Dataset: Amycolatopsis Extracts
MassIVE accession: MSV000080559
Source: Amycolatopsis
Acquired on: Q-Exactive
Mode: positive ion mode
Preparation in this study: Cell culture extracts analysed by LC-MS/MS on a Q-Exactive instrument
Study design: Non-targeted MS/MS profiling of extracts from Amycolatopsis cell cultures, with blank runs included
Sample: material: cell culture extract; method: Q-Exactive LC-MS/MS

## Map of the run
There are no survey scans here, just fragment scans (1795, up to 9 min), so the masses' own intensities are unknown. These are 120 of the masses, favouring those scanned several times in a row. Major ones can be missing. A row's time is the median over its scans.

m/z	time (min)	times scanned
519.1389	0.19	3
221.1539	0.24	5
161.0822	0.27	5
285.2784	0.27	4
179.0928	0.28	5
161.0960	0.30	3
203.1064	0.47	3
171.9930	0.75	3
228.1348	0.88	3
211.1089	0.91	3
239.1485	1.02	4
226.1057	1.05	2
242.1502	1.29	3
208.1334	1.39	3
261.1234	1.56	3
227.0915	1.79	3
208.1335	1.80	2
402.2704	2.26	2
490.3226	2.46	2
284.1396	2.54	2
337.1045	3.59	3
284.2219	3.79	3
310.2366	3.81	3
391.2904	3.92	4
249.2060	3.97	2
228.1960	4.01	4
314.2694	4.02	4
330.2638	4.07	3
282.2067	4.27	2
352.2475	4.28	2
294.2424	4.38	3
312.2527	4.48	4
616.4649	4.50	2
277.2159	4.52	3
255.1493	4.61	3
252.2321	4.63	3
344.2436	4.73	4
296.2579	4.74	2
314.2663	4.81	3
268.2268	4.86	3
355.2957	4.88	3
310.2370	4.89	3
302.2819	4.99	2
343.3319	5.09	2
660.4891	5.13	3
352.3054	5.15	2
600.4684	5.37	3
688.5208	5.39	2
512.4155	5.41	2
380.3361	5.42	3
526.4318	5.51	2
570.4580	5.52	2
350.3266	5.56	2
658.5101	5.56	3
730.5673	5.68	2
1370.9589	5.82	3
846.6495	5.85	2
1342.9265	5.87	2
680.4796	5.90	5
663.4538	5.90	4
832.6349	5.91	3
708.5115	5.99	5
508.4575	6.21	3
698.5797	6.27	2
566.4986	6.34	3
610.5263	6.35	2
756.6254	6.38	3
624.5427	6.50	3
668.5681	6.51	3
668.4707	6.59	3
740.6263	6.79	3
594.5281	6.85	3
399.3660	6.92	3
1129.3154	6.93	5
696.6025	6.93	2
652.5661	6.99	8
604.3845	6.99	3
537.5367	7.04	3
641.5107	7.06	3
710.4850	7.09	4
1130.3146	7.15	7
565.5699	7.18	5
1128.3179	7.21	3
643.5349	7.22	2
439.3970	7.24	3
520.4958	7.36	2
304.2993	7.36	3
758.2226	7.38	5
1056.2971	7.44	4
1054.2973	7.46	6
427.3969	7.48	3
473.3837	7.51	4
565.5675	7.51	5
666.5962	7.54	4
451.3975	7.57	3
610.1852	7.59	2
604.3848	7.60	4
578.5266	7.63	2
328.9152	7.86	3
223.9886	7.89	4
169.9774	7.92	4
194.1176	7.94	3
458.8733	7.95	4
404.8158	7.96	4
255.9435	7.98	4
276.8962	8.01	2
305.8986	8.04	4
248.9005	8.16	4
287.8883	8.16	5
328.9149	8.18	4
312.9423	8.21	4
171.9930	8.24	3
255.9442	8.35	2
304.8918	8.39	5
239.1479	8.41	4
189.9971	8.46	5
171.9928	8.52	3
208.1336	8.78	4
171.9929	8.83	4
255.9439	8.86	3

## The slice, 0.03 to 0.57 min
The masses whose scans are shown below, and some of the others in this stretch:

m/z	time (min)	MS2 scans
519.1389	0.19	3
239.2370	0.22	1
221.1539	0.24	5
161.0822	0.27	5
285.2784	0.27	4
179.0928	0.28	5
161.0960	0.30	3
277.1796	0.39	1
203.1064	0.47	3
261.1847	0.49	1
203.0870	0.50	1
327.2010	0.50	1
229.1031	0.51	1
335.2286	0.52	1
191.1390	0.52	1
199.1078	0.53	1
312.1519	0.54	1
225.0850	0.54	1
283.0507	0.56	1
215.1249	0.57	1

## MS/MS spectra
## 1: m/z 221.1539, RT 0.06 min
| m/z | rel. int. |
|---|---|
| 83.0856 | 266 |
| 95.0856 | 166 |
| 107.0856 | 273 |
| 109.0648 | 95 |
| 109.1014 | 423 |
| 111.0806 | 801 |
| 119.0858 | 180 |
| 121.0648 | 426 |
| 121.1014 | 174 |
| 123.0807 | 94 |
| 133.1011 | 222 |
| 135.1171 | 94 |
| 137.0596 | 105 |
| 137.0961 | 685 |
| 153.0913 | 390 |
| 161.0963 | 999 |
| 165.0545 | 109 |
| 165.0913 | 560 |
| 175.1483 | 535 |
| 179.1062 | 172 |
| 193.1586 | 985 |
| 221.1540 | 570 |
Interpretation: The ion is C14H21O2+.
Assigned peaks: 221.1540 C14H21O2+ (precursor); 193.1586 C13H21O+; 179.1062 C11H15O2+; 175.1483 C13H19+; 165.0913 C10H13O2+; 161.0963 C11H13O+; 153.0913 C9H13O2+; 137.0961 C9H13O+; 137.0596 C8H9O2+; 135.1171 C10H15+; 133.1011 C10H13+; 123.0807 C8H11O+; 121.1014 C9H13+; 121.0648 C8H9O+; 119.0858 C9H11+; 111.0806 C7H11O+; 109.1014 C8H13+; 109.0648 C7H9O+; 107.0856 C8H11+; 95.0856 C7H11+; 83.0856 C6H11+

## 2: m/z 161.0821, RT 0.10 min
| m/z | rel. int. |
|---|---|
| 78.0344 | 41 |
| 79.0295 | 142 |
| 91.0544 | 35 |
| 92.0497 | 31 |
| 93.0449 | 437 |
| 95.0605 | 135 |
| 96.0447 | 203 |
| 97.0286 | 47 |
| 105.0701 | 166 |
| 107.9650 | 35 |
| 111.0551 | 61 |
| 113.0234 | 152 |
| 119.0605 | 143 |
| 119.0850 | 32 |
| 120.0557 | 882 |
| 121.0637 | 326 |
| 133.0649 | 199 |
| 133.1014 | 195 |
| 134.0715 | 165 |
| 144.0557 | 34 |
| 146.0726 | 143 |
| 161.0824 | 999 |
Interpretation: The ion is C8H9N4+.
Assigned peaks: 161.0824 C8H9N4+ (precursor); 134.0715 C7H8N3+; 121.0637 C6H7N3+•; 120.0557 C6H6N3+; 119.0605 C7H7N2+; 95.0605 C5H7N2+; 93.0449 C5H5N2+; 79.0295 C4H3N2+; 78.0344 C5H4N+

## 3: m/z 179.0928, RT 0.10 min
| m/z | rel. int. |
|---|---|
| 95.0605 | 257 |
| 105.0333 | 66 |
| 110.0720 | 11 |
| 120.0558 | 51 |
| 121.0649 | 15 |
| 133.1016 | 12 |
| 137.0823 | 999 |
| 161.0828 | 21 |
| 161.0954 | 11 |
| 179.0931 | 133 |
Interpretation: The ion is C8H11N4O+.
Assigned peaks: 179.0931 C8H11N4O+ (precursor); 137.0823 C6H9N4+; 120.0558 C6H6N3+; 95.0605 C5H7N2+

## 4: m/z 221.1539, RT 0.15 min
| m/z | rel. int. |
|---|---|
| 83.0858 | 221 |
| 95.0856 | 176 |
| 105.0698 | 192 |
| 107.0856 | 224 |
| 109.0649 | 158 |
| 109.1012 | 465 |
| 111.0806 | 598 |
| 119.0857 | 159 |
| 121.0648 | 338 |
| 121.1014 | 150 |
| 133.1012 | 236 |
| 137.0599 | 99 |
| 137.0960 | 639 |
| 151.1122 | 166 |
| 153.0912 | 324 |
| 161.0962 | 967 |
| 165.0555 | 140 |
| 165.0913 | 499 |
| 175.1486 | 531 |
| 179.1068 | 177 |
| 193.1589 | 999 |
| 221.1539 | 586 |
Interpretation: The ion is C14H21O2+.
Assigned peaks: 221.1539 C14H21O2+ (precursor); 193.1589 C13H21O+; 179.1068 C11H15O2+; 175.1486 C13H19+; 165.0913 C10H13O2+; 161.0962 C11H13O+; 153.0912 C9H13O2+; 151.1122 C10H15O+; 137.0960 C9H13O+; 137.0599 C8H9O2+; 133.1012 C10H13+; 121.1014 C9H13+; 121.0648 C8H9O+; 119.0857 C9H11+; 111.0806 C7H11O+; 109.1012 C8H13+; 109.0649 C7H9O+; 107.0856 C8H11+; 105.0698 C8H9+; 95.0856 C7H11+; 83.0858 C6H11+

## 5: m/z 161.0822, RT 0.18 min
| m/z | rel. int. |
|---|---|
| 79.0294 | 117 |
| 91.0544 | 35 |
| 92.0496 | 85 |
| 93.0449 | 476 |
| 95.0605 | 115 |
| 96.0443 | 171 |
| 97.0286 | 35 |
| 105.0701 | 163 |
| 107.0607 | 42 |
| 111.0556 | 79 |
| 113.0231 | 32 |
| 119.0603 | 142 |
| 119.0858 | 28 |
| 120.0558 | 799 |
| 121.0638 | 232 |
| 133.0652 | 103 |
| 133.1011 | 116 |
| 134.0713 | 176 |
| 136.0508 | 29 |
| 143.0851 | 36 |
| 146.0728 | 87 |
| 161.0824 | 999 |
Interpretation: The ion is C8H9N4+.
Assigned peaks: 161.0824 C8H9N4+ (precursor); 134.0713 C7H8N3+; 121.0638 C6H7N3+•; 120.0558 C6H6N3+; 119.0603 C7H7N2+; 107.0607 C6H7N2+; 95.0605 C5H7N2+; 93.0449 C5H5N2+; 92.0496 C6H6N+; 79.0294 C4H3N2+

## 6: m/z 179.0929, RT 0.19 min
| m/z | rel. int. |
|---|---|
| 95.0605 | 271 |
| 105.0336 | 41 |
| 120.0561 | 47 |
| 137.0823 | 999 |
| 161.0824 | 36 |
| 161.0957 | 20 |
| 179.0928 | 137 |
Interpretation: The ion is C8H11N4O+.
Assigned peaks: 179.0928 C8H11N4O+ (precursor); 137.0823 C6H9N4+; 120.0561 C6H6N3+; 95.0605 C5H7N2+

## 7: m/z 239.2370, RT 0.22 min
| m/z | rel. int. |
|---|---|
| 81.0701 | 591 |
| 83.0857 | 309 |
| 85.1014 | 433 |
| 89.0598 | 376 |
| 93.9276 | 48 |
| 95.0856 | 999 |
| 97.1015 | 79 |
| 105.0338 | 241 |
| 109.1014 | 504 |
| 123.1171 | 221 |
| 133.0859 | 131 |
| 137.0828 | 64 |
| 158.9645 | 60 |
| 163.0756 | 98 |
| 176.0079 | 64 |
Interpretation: The ion is C16H31O+. Class: Fatty Acyls.
Assigned peaks: 123.1171 C9H15+; 109.1014 C8H13+; 97.1015 C7H13+; 95.0856 C7H11+; 85.1014 C6H13+; 83.0857 C6H11+; 81.0701 C6H9+

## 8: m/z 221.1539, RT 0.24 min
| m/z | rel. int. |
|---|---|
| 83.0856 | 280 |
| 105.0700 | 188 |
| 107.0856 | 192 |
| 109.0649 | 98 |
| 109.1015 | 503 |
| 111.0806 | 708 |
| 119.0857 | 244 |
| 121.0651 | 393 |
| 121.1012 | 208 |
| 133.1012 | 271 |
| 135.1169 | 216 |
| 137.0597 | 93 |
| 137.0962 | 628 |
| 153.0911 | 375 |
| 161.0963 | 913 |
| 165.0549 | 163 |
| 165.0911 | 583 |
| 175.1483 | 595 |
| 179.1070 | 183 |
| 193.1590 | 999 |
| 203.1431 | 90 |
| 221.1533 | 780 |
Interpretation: The ion is C14H21O2+.
Assigned peaks: 221.1533 C14H21O2+ (precursor); 203.1431 C14H19O+; 193.1590 C13H21O+; 179.1070 C11H15O2+; 175.1483 C13H19+; 165.0911 C10H13O2+; 161.0963 C11H13O+; 153.0911 C9H13O2+; 137.0962 C9H13O+; 137.0597 C8H9O2+; 135.1169 C10H15+; 133.1012 C10H13+; 121.1012 C9H13+; 121.0651 C8H9O+; 119.0857 C9H11+; 111.0806 C7H11O+; 109.1015 C8H13+; 109.0649 C7H9O+; 107.0856 C8H11+; 105.0700 C8H9+; 83.0856 C6H11+

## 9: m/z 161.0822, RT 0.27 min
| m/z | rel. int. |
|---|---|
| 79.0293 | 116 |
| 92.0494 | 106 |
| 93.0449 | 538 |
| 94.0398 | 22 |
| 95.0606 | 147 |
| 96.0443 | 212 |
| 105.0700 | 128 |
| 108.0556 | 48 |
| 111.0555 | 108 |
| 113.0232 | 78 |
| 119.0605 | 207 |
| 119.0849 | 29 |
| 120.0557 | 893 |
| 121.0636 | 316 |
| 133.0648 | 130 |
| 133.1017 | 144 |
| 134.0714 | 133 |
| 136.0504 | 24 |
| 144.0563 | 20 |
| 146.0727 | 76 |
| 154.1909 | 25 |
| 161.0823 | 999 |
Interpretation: The ion is C8H9N4+.
Assigned peaks: 161.0823 C8H9N4+ (precursor); 134.0714 C7H8N3+; 121.0636 C6H7N3+•; 120.0557 C6H6N3+; 119.0605 C7H7N2+; 108.0556 C5H6N3+; 95.0606 C5H7N2+; 93.0449 C5H5N2+; 92.0494 C6H6N+; 79.0293 C4H3N2+

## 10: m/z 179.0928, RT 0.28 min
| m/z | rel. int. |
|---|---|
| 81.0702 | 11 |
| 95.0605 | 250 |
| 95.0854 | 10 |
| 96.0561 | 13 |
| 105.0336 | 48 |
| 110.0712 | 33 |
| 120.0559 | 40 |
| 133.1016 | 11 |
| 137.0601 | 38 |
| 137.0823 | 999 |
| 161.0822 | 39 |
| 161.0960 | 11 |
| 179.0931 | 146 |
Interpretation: The ion is C8H11N4O+.
Assigned peaks: 179.0931 C8H11N4O+ (precursor); 137.0823 C6H9N4+; 120.0559 C6H6N3+; 95.0605 C5H7N2+

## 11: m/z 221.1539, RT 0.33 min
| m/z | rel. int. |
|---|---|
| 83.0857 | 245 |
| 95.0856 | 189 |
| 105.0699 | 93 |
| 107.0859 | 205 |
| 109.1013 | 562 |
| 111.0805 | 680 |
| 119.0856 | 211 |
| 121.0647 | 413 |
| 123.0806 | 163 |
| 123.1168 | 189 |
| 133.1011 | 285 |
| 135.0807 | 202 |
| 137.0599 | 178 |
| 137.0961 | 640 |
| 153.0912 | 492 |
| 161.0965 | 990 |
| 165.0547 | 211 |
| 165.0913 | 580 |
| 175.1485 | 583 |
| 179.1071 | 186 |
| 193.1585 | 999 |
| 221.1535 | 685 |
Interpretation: The ion is C14H21O2+.
Assigned peaks: 221.1535 C14H21O2+ (precursor); 193.1585 C13H21O+; 179.1071 C11H15O2+; 175.1485 C13H19+; 165.0913 C10H13O2+; 161.0965 C11H13O+; 153.0912 C9H13O2+; 137.0961 C9H13O+; 137.0599 C8H9O2+; 135.0807 C9H11O+; 133.1011 C10H13+; 123.1168 C9H15+; 123.0806 C8H11O+; 121.0647 C8H9O+; 119.0856 C9H11+; 111.0805 C7H11O+; 109.1013 C8H13+; 107.0859 C8H11+; 105.0699 C8H9+; 95.0856 C7H11+; 83.0857 C6H11+

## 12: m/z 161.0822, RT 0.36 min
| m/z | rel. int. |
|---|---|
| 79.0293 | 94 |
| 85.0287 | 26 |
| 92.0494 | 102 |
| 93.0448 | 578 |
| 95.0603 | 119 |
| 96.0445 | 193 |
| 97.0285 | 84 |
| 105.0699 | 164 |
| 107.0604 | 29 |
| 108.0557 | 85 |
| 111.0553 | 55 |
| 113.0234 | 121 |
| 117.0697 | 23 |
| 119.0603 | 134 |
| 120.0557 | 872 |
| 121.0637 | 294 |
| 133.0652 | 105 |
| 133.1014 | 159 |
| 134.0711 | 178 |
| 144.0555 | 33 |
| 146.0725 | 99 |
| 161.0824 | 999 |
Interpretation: The ion is C8H9N4+.
Assigned peaks: 161.0824 C8H9N4+ (precursor); 134.0711 C7H8N3+; 121.0637 C6H7N3+•; 120.0557 C6H6N3+; 119.0603 C7H7N2+; 108.0557 C5H6N3+; 95.0603 C5H7N2+; 93.0448 C5H5N2+; 92.0494 C6H6N+; 79.0293 C4H3N2+

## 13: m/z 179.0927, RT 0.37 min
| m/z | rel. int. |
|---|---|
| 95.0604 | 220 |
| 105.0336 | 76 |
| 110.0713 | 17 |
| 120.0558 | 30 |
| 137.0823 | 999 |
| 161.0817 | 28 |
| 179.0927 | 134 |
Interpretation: The ion is C8H11N4O+.
Assigned peaks: 179.0927 C8H11N4O+ (precursor); 137.0823 C6H9N4+; 95.0604 C5H7N2+

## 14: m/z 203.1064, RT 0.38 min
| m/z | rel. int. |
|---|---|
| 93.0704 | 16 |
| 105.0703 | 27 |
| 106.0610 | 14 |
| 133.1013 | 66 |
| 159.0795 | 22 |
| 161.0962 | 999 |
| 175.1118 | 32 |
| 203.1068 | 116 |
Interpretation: The ion is C13H15O2+.
Assigned peaks: 203.1068 C13H15O2+ (precursor); 161.0962 C11H13O+; 133.1013 C10H13+

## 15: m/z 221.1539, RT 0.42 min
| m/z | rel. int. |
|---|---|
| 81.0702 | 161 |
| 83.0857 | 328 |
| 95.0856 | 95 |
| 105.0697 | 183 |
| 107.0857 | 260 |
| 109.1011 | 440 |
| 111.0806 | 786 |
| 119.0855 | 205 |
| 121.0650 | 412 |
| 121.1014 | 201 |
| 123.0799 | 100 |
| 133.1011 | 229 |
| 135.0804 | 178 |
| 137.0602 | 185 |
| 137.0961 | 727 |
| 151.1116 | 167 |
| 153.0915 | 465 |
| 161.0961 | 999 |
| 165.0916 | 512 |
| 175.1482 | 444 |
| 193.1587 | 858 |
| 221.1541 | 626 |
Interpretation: The ion is C14H21O2+.
Assigned peaks: 221.1541 C14H21O2+ (precursor); 193.1587 C13H21O+; 175.1482 C13H19+; 165.0916 C10H13O2+; 161.0961 C11H13O+; 153.0915 C9H13O2+; 151.1116 C10H15O+; 137.0961 C9H13O+; 137.0602 C8H9O2+; 135.0804 C9H11O+; 133.1011 C10H13+; 123.0799 C8H11O+; 121.1014 C9H13+; 121.0650 C8H9O+; 119.0855 C9H11+; 111.0806 C7H11O+; 109.1011 C8H13+; 107.0857 C8H11+; 105.0697 C8H9+; 95.0856 C7H11+; 83.0857 C6H11+; 81.0702 C6H9+

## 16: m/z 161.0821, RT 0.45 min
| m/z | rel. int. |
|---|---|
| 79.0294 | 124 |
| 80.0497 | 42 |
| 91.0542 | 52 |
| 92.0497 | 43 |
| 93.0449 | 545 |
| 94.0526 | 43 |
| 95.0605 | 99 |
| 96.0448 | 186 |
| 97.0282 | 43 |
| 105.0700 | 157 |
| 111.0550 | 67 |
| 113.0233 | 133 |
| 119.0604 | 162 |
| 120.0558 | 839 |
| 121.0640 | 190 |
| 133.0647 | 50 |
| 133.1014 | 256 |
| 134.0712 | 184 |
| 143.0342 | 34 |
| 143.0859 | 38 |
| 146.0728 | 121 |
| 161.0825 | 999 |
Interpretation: The ion is C8H9N4+.
Assigned peaks: 161.0825 C8H9N4+ (precursor); 134.0712 C7H8N3+; 121.0640 C6H7N3+•; 120.0558 C6H6N3+; 119.0604 C7H7N2+; 95.0605 C5H7N2+; 93.0449 C5H5N2+; 92.0497 C6H6N+; 80.0497 C5H6N+; 79.0294 C4H3N2+

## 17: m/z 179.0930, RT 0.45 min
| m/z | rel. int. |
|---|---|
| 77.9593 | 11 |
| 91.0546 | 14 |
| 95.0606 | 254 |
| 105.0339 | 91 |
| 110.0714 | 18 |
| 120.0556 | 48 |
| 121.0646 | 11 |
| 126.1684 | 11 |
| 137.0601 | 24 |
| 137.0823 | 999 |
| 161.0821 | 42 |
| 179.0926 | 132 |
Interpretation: The ion is C8H11N4O+.
Assigned peaks: 179.0926 C8H11N4O+ (precursor); 161.0821 C8H9N4+; 137.0823 C6H9N4+; 120.0556 C6H6N3+; 95.0606 C5H7N2+

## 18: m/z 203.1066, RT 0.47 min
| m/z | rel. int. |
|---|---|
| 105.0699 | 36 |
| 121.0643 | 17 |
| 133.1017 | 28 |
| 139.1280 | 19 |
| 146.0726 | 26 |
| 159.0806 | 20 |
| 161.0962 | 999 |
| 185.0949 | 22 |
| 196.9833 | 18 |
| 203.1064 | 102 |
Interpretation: The ion is C13H15O2+.
Assigned peaks: 203.1064 C13H15O2+ (precursor); 161.0962 C11H13O+

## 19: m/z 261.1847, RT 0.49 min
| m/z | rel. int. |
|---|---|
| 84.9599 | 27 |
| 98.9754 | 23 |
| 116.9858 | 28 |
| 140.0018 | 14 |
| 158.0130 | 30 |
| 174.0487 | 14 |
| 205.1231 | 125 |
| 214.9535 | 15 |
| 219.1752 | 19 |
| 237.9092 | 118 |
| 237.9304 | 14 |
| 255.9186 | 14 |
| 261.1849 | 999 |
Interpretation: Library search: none. Formula: undetermined. Precursor loses C2H2O to 219.1752, C4H8 to 205.1231.

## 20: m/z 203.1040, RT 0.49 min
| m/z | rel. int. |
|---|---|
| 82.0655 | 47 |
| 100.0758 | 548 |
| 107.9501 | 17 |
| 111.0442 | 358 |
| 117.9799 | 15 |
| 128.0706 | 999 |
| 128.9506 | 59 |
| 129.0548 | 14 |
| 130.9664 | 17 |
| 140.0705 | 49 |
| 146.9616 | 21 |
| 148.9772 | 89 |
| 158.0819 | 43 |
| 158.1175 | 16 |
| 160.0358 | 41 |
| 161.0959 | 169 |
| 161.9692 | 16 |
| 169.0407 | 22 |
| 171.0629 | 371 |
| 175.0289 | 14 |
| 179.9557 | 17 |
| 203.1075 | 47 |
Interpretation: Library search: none. Formula: undetermined. Fragments with one fitting formula: 128.0706 C6H10NO2+, 111.0442 C6H7O2+, 100.0758 C5H10NO+.

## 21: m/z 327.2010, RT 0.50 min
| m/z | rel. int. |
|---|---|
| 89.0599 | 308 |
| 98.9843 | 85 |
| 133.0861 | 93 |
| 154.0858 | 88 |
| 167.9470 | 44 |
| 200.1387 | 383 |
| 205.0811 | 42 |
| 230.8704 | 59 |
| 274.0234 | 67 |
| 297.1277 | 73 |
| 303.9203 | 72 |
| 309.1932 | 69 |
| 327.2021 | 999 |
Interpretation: The ion is C14H31O8+.

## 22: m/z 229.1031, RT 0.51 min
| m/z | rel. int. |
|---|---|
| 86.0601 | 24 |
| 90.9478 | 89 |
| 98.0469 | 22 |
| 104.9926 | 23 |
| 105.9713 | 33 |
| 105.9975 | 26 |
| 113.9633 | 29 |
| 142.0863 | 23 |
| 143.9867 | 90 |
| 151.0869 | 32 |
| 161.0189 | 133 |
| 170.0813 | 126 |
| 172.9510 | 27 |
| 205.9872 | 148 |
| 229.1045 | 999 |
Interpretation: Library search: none. Formula: undetermined.

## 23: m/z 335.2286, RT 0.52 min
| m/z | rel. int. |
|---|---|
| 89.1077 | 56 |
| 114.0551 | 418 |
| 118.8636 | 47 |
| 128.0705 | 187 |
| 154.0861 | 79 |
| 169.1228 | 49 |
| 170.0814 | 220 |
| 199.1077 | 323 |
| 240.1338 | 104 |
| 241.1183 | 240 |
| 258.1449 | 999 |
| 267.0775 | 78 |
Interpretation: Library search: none. Ranked ion formulas (unconfirmed): C14H31N4O5+, score 0.50. If right, neutral C14H30N4O5, [M+H]+. Under C14H31N4O5+: fragment formulas: 258.1449 C11H20N3O4+, 240.1338 C11H18N3O3+, 170.0814 C8H12NO3+, 169.1228 C10H17O2+, 154.0861 C8H12NO2+, 128.0705 C6H10NO2+, 114.0551 C5H8NO2+, 89.1077 C4H13N2+.

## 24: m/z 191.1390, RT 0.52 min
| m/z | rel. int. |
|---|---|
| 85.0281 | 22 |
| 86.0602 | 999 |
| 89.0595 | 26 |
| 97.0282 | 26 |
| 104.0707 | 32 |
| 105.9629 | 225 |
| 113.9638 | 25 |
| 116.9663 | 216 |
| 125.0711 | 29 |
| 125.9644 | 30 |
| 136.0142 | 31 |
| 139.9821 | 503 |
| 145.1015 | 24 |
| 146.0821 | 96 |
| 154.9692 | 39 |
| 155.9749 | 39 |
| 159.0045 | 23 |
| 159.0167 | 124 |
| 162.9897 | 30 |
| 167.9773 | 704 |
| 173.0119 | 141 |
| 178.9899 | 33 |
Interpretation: Ion formula probably C8H19N2O3+. Some main peaks are unassigned, so the spectrum may be mixed.

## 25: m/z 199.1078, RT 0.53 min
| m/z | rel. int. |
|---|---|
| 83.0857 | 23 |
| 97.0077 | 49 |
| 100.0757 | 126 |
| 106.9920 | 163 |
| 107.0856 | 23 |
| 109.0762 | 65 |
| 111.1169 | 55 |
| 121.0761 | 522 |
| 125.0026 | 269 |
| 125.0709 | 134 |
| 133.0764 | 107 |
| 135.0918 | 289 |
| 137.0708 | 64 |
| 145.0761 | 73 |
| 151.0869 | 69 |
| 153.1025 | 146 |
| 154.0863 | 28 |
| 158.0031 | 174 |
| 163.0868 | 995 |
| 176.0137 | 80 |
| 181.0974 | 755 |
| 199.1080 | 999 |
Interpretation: The ion is C9H15N2O3+.
Assigned peaks: 199.1080 C9H15N2O3+ (precursor); 181.0974 C9H13N2O2+; 163.0868 C9H11N2O+; 153.1025 C8H13N2O+; 151.0869 C8H11N2O+; 145.0761 C9H9N2+; 137.0708 C7H9N2O+; 135.0918 C8H11N2+; 133.0764 C8H9N2+; 125.0709 C6H9N2O+; 121.0761 C7H9N2+; 111.1169 C8H15+; 109.0762 C6H9N2+; 100.0757 C5H10NO+

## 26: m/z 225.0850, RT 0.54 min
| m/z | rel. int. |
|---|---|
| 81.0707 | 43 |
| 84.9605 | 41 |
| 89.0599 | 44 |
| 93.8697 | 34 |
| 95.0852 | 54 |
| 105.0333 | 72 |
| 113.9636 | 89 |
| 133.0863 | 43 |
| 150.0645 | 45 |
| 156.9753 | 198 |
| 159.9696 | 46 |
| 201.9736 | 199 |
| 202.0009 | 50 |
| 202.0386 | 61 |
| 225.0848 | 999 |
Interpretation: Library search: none. Formula: undetermined. Fragments with one fitting formula: 133.0863 C6H13O3+, 95.0852 C7H11+, 89.0599 C4H9O2+.

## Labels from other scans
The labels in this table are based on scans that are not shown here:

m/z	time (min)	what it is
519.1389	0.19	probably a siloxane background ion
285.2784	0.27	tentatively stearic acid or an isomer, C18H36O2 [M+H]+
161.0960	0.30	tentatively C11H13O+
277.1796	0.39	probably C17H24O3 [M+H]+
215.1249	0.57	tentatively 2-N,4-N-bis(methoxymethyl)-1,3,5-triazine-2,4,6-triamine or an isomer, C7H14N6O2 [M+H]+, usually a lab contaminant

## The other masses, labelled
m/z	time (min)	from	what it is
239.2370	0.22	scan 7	C16H31O+
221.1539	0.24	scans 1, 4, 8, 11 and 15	C14H21O2+
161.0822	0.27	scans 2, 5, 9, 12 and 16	C8H9N4+
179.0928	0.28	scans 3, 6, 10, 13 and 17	C8H11N4O+
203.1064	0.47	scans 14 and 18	C13H15O2+
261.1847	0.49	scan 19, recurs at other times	not assigned (perhaps background, or a peak's tail)
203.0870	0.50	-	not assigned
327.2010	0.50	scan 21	probably C14H31O8+
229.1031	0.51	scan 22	not assigned
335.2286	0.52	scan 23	not assigned
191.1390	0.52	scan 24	tentatively C8H19N2O3+ (the spectrum may be mixed)
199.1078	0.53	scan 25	C9H15N2O3+
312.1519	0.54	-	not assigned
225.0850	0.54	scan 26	not assigned
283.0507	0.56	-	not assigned